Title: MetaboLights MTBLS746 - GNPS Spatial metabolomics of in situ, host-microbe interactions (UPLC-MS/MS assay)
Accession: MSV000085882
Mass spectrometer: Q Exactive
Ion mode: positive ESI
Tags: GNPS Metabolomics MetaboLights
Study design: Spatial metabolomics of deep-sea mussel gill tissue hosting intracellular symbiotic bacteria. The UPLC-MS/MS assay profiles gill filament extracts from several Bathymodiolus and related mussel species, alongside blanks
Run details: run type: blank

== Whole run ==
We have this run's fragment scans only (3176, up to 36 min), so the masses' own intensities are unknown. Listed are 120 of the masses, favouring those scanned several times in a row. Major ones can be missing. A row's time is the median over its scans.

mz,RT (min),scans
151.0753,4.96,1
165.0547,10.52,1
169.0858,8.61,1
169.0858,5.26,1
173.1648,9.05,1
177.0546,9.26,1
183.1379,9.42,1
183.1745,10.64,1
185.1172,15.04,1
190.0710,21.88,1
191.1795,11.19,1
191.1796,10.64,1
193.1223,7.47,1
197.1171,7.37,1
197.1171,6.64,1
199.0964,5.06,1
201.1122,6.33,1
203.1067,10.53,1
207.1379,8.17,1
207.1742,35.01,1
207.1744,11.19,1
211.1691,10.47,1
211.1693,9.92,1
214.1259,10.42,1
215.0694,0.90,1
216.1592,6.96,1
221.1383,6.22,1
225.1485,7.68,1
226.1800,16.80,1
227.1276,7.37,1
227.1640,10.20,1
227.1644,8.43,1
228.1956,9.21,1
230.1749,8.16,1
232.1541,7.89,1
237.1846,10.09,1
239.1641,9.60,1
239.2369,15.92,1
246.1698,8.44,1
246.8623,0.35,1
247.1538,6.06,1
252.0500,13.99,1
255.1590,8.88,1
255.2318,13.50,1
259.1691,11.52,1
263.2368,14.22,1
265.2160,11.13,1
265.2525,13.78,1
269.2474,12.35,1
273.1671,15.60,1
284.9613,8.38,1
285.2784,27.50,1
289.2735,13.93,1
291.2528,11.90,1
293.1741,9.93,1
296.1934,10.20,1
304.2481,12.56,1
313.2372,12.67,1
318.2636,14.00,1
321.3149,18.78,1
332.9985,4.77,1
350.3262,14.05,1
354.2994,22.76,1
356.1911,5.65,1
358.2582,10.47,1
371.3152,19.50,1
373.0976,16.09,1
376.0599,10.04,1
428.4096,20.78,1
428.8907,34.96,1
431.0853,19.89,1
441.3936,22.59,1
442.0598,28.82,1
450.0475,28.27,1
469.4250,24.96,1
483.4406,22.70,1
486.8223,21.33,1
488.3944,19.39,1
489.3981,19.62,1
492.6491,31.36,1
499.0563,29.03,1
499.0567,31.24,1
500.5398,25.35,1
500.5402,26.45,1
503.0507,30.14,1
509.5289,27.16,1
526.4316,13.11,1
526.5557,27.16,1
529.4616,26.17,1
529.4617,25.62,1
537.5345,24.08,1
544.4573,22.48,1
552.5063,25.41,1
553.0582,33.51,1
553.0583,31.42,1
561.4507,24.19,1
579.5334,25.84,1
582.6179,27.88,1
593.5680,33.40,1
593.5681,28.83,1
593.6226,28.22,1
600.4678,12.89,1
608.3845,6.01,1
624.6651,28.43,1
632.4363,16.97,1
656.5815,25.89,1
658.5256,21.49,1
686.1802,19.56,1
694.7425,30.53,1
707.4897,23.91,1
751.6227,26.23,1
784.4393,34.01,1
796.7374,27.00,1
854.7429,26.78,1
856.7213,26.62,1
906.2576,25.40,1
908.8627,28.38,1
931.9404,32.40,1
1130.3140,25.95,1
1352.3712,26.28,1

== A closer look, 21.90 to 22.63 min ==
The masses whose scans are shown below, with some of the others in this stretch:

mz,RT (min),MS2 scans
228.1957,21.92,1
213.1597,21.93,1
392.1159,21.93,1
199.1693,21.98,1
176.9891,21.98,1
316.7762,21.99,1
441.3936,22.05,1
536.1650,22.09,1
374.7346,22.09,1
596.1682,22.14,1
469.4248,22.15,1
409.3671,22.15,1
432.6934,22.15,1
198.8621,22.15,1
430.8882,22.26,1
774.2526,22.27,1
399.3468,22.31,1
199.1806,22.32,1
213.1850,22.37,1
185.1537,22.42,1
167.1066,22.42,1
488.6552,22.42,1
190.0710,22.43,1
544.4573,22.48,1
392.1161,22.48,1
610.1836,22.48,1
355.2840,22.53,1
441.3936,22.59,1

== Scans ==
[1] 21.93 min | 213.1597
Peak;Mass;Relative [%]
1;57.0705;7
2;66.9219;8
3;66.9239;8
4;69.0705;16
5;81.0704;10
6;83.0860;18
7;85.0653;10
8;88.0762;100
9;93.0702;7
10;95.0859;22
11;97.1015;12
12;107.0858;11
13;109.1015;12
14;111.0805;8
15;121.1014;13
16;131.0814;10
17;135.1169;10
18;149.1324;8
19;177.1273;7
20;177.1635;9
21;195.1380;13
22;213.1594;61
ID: Ion C11H21N2O2+, likely [M+H]+ of C11H20N2O2; structure open.
Fragment ions:
  213.1594 C11H21N2O2+ precursor
  135.1169 C10H15+ loss of CH6N2O2
  131.0814 C5H11N2O2+ loss of C6H10
  121.1014 C9H13+ loss of C2H8N2O2
  111.0805 C7H11O+ loss of C4H10N2O
  109.1015 C8H13+ loss of C3H8N2O2
  107.0858 C8H11+ loss of C3H10N2O2
  97.1015 C7H13+ loss of C4H8N2O2
  95.0859 C7H11+ loss of C4H10N2O2
  93.0702 C7H9+ loss of C4H12N2O2
  88.0762 C4H10NO+ loss of C7H11NO
  85.0653 C5H9O+ loss of C6H12N2O
  83.0860 C6H11+ loss of C5H10N2O2
  81.0704 C6H9+ loss of C5H12N2O2
  69.0705 C5H9+ loss of C6H12N2O2
  57.0705 C4H9+ loss of C7H12N2O2

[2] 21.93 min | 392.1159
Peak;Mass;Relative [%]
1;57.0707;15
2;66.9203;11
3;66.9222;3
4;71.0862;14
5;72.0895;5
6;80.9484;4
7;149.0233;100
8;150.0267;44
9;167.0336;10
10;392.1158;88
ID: Small ions: 71.0862 C5H11+, 57.0707 C4H9+.

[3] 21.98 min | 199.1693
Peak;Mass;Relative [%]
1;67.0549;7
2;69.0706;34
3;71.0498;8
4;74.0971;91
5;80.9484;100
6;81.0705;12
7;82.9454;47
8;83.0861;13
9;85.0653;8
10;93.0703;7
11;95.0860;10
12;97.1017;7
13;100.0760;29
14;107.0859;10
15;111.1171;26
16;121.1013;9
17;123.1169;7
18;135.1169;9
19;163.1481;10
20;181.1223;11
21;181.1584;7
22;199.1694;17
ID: Ion C12H23O2+, likely [M+H]+ of C12H22O2; structure open. Some main peaks are unassigned, so the spectrum may be mixed.

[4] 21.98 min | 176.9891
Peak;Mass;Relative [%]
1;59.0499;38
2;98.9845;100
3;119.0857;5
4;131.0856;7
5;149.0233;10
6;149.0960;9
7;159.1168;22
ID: No annotation.

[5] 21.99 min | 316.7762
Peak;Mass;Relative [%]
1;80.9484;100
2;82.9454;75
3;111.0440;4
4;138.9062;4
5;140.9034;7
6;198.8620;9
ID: Likely inorganic or metal-containing ion.

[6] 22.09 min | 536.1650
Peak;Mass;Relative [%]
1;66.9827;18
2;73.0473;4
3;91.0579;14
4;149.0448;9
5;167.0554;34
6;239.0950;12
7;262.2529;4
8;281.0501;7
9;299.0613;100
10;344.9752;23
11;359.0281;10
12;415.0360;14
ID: Likely siloxane background ion.

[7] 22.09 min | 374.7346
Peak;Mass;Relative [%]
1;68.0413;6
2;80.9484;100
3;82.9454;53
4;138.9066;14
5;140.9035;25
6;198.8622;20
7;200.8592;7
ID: Likely inorganic or metal-containing ion.

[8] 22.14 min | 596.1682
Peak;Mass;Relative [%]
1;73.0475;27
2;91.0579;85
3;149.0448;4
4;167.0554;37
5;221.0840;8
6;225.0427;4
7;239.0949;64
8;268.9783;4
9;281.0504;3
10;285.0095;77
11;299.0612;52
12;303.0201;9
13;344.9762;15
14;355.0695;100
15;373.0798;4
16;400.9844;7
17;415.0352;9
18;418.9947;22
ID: Likely siloxane background ion.

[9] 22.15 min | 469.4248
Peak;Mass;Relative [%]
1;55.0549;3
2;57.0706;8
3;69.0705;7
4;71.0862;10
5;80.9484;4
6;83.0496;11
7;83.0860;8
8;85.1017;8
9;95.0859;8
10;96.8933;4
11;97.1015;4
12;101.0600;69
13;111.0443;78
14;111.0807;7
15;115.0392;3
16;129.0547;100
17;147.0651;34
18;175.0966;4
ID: Ion formula C29H57O4+; adduct and structure open.
Fragment ions:
  175.0966 C8H15O4+
  147.0651 C6H11O4+
  129.0547 C6H9O3+
  111.0807 C7H11O+
  111.0443 C6H7O2+
  101.0600 C5H9O2+
  95.0859 C7H11+
  85.1017 C6H13+
  83.0860 C6H11+
  83.0496 C5H7O+
  71.0862 C5H11+
  69.0705 C5H9+
  57.0706 C4H9+

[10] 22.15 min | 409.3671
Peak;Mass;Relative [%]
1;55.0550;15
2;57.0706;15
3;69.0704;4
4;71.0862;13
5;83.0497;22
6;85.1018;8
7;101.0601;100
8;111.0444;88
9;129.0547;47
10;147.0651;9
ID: Best ion formula, uncertain: C26H49O3+.
Fragment ions:
  129.0547 C6H9O3+
  111.0444 C6H7O2+
  101.0601 C5H9O2+
  85.1018 C6H13+
  83.0497 C5H7O+
  71.0862 C5H11+
  57.0706 C4H9+
  55.0550 C4H7+

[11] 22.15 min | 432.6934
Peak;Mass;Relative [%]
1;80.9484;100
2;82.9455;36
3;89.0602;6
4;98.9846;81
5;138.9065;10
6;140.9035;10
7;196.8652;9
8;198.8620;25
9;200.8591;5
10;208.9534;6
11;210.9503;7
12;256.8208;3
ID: Likely inorganic or metal-containing ion.

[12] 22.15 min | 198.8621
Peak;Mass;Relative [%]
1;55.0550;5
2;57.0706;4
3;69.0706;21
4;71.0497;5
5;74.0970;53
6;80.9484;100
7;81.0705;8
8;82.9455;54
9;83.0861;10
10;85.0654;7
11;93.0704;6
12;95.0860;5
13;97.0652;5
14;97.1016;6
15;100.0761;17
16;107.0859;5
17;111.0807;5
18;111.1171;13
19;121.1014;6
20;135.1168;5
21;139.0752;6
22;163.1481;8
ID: No annotation.

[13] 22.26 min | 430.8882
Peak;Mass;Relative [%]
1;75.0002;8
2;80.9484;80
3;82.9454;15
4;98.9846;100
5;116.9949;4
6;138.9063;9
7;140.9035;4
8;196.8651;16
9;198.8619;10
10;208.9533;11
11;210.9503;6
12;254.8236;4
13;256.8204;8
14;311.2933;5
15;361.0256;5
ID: Likely inorganic or metal-containing ion.

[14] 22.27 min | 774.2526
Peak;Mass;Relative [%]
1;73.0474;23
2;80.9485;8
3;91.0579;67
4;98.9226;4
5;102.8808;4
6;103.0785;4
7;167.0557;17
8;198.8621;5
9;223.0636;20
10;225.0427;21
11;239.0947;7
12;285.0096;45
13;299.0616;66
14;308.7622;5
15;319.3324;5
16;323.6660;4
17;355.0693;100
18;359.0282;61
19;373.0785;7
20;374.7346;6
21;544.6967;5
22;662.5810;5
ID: Likely siloxane background ion.

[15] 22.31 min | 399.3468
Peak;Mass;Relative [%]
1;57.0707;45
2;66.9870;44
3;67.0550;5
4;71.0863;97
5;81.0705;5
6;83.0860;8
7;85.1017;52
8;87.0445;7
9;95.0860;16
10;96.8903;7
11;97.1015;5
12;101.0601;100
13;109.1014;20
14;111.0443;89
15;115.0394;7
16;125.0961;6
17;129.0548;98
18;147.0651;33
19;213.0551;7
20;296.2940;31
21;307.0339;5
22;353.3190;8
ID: Ion C24H47O4+, likely [M+H]+ of C24H46O4; structure open.
Fragment ions:
  147.0651 C6H11O4+
  129.0548 C6H9O3+
  125.0961 C8H13O+
  115.0394 C5H7O3+
  111.0443 C6H7O2+
  109.1014 C8H13+
  101.0601 C5H9O2+
  97.1015 C7H13+
  95.0860 C7H11+
  87.0445 C4H7O2+
  85.1017 C6H13+
  83.0860 C6H11+
  81.0705 C6H9+
  71.0863 C5H11+
  67.0550 C5H7+
  57.0707 C4H9+
Candidates for C24H46O4 [M+H]+, with the chance of each:
  bis(7-methyloctyl) hexanedioate, CC(C)CCCCCCOC(=O)CCCCC(=O)OCCCCCCC(C)C: 0.16
  dinonyl hexanedioate, CCCCCCCCCOC(=O)CCCCC(=O)OCCCCCCCCC: 0.03
  something else: 0.81

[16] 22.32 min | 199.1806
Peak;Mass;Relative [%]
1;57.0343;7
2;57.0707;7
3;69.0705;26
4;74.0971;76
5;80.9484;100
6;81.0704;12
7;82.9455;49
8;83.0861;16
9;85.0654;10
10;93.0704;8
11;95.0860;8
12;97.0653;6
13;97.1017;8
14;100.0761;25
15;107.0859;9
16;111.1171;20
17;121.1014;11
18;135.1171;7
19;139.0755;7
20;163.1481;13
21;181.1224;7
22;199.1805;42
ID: Best ion formula, uncertain: C11H23N2O+. The call may need more than this one scan.
Fragment ions:
  199.1805 C11H23N2O+ precursor
  135.1171 C10H15+
  121.1014 C9H13+
  111.1171 C8H15+ loss of C3H8N2O
  107.0859 C8H11+
  100.0761 C5H10NO+ loss of C6H13N
  97.1017 C7H13+ loss of C4H10N2O
  97.0653 C6H9O+ loss of C5H14N2
  95.0860 C7H11+ loss of C4H12N2O
  93.0704 C7H9+
  85.0654 C5H9O+ loss of C6H14N2
  83.0861 C6H11+ loss of C5H12N2O
  81.0704 C6H9+ loss of C5H14N2O
  74.0971 C4H12N+ loss of C7H11NO
  69.0705 C5H9+ loss of C6H14N2O
  57.0707 C4H9+ loss of C7H14N2O
  57.0343 C3H5O+ loss of C8H18N2
Candidates for C11H22N2O [M+H]+, with the chance of each:
  3-cyclohexyl-1,1-diethylurea, CCN(CC)C(=O)NC1CCCCC1: 0.10
  something else: 0.90

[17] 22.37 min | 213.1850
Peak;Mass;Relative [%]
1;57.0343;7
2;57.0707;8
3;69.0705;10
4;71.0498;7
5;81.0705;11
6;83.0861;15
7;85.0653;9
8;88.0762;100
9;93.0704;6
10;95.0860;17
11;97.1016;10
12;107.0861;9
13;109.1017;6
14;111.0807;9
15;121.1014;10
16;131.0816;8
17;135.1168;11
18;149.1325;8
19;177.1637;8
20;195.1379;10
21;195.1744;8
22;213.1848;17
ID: Ion C13H25O2+, likely [M+H]+ of C13H24O2; structure open.

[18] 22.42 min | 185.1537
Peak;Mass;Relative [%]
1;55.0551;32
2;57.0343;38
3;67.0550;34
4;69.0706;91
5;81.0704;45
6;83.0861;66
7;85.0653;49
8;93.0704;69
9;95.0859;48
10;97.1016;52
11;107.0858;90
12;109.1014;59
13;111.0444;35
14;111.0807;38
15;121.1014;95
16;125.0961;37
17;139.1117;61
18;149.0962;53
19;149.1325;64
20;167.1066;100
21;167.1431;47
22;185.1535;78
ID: Ion formula C11H21O2+; adduct and structure open.
Fragment ions:
  185.1535 C11H21O2+ precursor
  167.1431 C11H19O+ loss of H2O
  149.1325 C11H17+ loss of 2 H2O
  139.1117 C9H15O+ loss of C2H6O
  125.0961 C8H13O+ loss of C3H8O
  121.1014 C9H13+
  111.0807 C7H11O+ loss of C4H10O
  109.1014 C8H13+ loss of C3H8O2
  107.0858 C8H11+
  97.1016 C7H13+ loss of C4H8O2
  95.0859 C7H11+ loss of C4H10O2
  93.0704 C7H9+
  85.0653 C5H9O+ loss of C6H12O
  83.0861 C6H11+ loss of C5H10O2
  81.0704 C6H9+ loss of C5H12O2
  69.0706 C5H9+ loss of C6H12O2
  67.0550 C5H7+ loss of C6H14O2
  57.0343 C3H5O+ loss of C8H16O
  55.0551 C4H7+ loss of C7H14O2

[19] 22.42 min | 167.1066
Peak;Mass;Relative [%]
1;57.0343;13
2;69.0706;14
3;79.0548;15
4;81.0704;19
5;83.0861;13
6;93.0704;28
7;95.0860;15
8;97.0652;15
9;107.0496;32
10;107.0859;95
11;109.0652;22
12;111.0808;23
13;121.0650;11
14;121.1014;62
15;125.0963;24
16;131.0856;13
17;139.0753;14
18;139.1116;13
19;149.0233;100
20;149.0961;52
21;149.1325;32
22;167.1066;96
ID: Ion formula C10H15O2+; adduct and structure open. Possibly formed in the source.
Fragment ions:
  167.1066 C10H15O2+ precursor
  149.0961 C10H13O+ loss of H2O
  139.1116 C9H15O+ loss of CO
  139.0753 C8H11O2+ loss of C2H4
  131.0856 C10H11+ loss of 2 H2O
  125.0963 C8H13O+ loss of C2H2O
  121.1014 C9H13+ loss of CH2O2
  121.0650 C8H9O+ loss of C2H6O
  111.0808 C7H11O+ loss of C3H4O
  109.0652 C7H9O+ loss of C3H6O
  107.0859 C8H11+ loss of C2H4O2
  107.0496 C7H7O+ loss of C3H8O
  97.0652 C6H9O+ loss of C4H6O
  95.0860 C7H11+ loss of C3H4O2
  93.0704 C7H9+ loss of C3H6O2
  83.0861 C6H11+ loss of C4H4O2
  81.0704 C6H9+ loss of C4H6O2
  79.0548 C6H7+ loss of C4H8O2
  69.0706 C5H9+ loss of C5H6O2
  57.0343 C3H5O+ loss of C7H10O

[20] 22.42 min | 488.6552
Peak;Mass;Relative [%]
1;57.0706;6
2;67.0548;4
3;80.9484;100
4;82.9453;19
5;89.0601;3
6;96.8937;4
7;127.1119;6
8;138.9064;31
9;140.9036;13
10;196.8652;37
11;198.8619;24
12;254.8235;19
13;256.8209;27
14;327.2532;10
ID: Likely inorganic or metal-containing ion.

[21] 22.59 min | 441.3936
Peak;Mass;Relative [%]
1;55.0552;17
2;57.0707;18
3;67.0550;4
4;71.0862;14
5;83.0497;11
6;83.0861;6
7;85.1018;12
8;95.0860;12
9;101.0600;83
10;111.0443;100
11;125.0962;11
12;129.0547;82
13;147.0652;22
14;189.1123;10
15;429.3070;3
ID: Ion C27H53O4+, likely [M+H]+ of C27H52O4; structure open. Likely class: Fatty Acyls.
Fragment ions:
  189.1123 C9H17O4+
  147.0652 C6H11O4+
  129.0547 C6H9O3+
  125.0962 C8H13O+
  111.0443 C6H7O2+
  101.0600 C5H9O2+
  95.0860 C7H11+
  85.1018 C6H13+
  83.0861 C6H11+
  83.0497 C5H7O+
  71.0862 C5H11+
  57.0707 C4H9+
  55.0552 C4H7+

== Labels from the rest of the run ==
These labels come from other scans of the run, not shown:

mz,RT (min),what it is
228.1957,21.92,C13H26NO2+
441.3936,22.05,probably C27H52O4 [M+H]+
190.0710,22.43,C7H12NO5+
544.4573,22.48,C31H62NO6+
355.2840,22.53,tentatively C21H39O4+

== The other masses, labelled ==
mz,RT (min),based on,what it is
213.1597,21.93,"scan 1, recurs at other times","probably C11H20N2O2 [M+H]+ (perhaps background, or a peak's tail)"
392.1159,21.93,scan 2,no label
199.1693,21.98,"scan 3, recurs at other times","probably C12H22O2 [M+H]+ (the spectrum may be mixed) (perhaps background, or a peak's tail)"
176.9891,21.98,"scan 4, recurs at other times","no label (perhaps background, or a peak's tail)"
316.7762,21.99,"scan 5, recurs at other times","probably an inorganic or metal-containing ion (perhaps background, or a peak's tail)"
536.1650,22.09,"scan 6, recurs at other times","probably a siloxane background ion (perhaps background, or a peak's tail)"
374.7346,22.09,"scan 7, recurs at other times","probably an inorganic or metal-containing ion (perhaps background, or a peak's tail)"
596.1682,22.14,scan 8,probably a siloxane background ion
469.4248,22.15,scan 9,C29H57O4+
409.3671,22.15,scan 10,tentatively C26H49O3+
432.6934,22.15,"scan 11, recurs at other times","probably an inorganic or metal-containing ion (perhaps background, or a peak's tail)"
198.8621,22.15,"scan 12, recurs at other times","no label (perhaps background, or a peak's tail)"
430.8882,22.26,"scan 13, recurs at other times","probably an inorganic or metal-containing ion (perhaps background, or a peak's tail)"
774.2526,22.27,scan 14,probably a siloxane background ion
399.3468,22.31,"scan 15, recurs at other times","probably C24H46O4 [M+H]+ (perhaps background, or a peak's tail)"
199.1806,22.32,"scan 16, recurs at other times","tentatively C11H23N2O+ (perhaps background, or a peak's tail)"
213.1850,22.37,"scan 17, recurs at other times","probably C13H24O2 [M+H]+ (perhaps background, or a peak's tail)"
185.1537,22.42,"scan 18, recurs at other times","C11H21O2+ (perhaps background, or a peak's tail)"
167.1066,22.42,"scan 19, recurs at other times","C10H15O2+ (perhaps background, or a peak's tail)"
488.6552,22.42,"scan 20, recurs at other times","probably an inorganic or metal-containing ion (perhaps background, or a peak's tail)"
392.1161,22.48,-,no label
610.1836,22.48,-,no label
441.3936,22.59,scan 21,probably C27H52O4 [M+H]+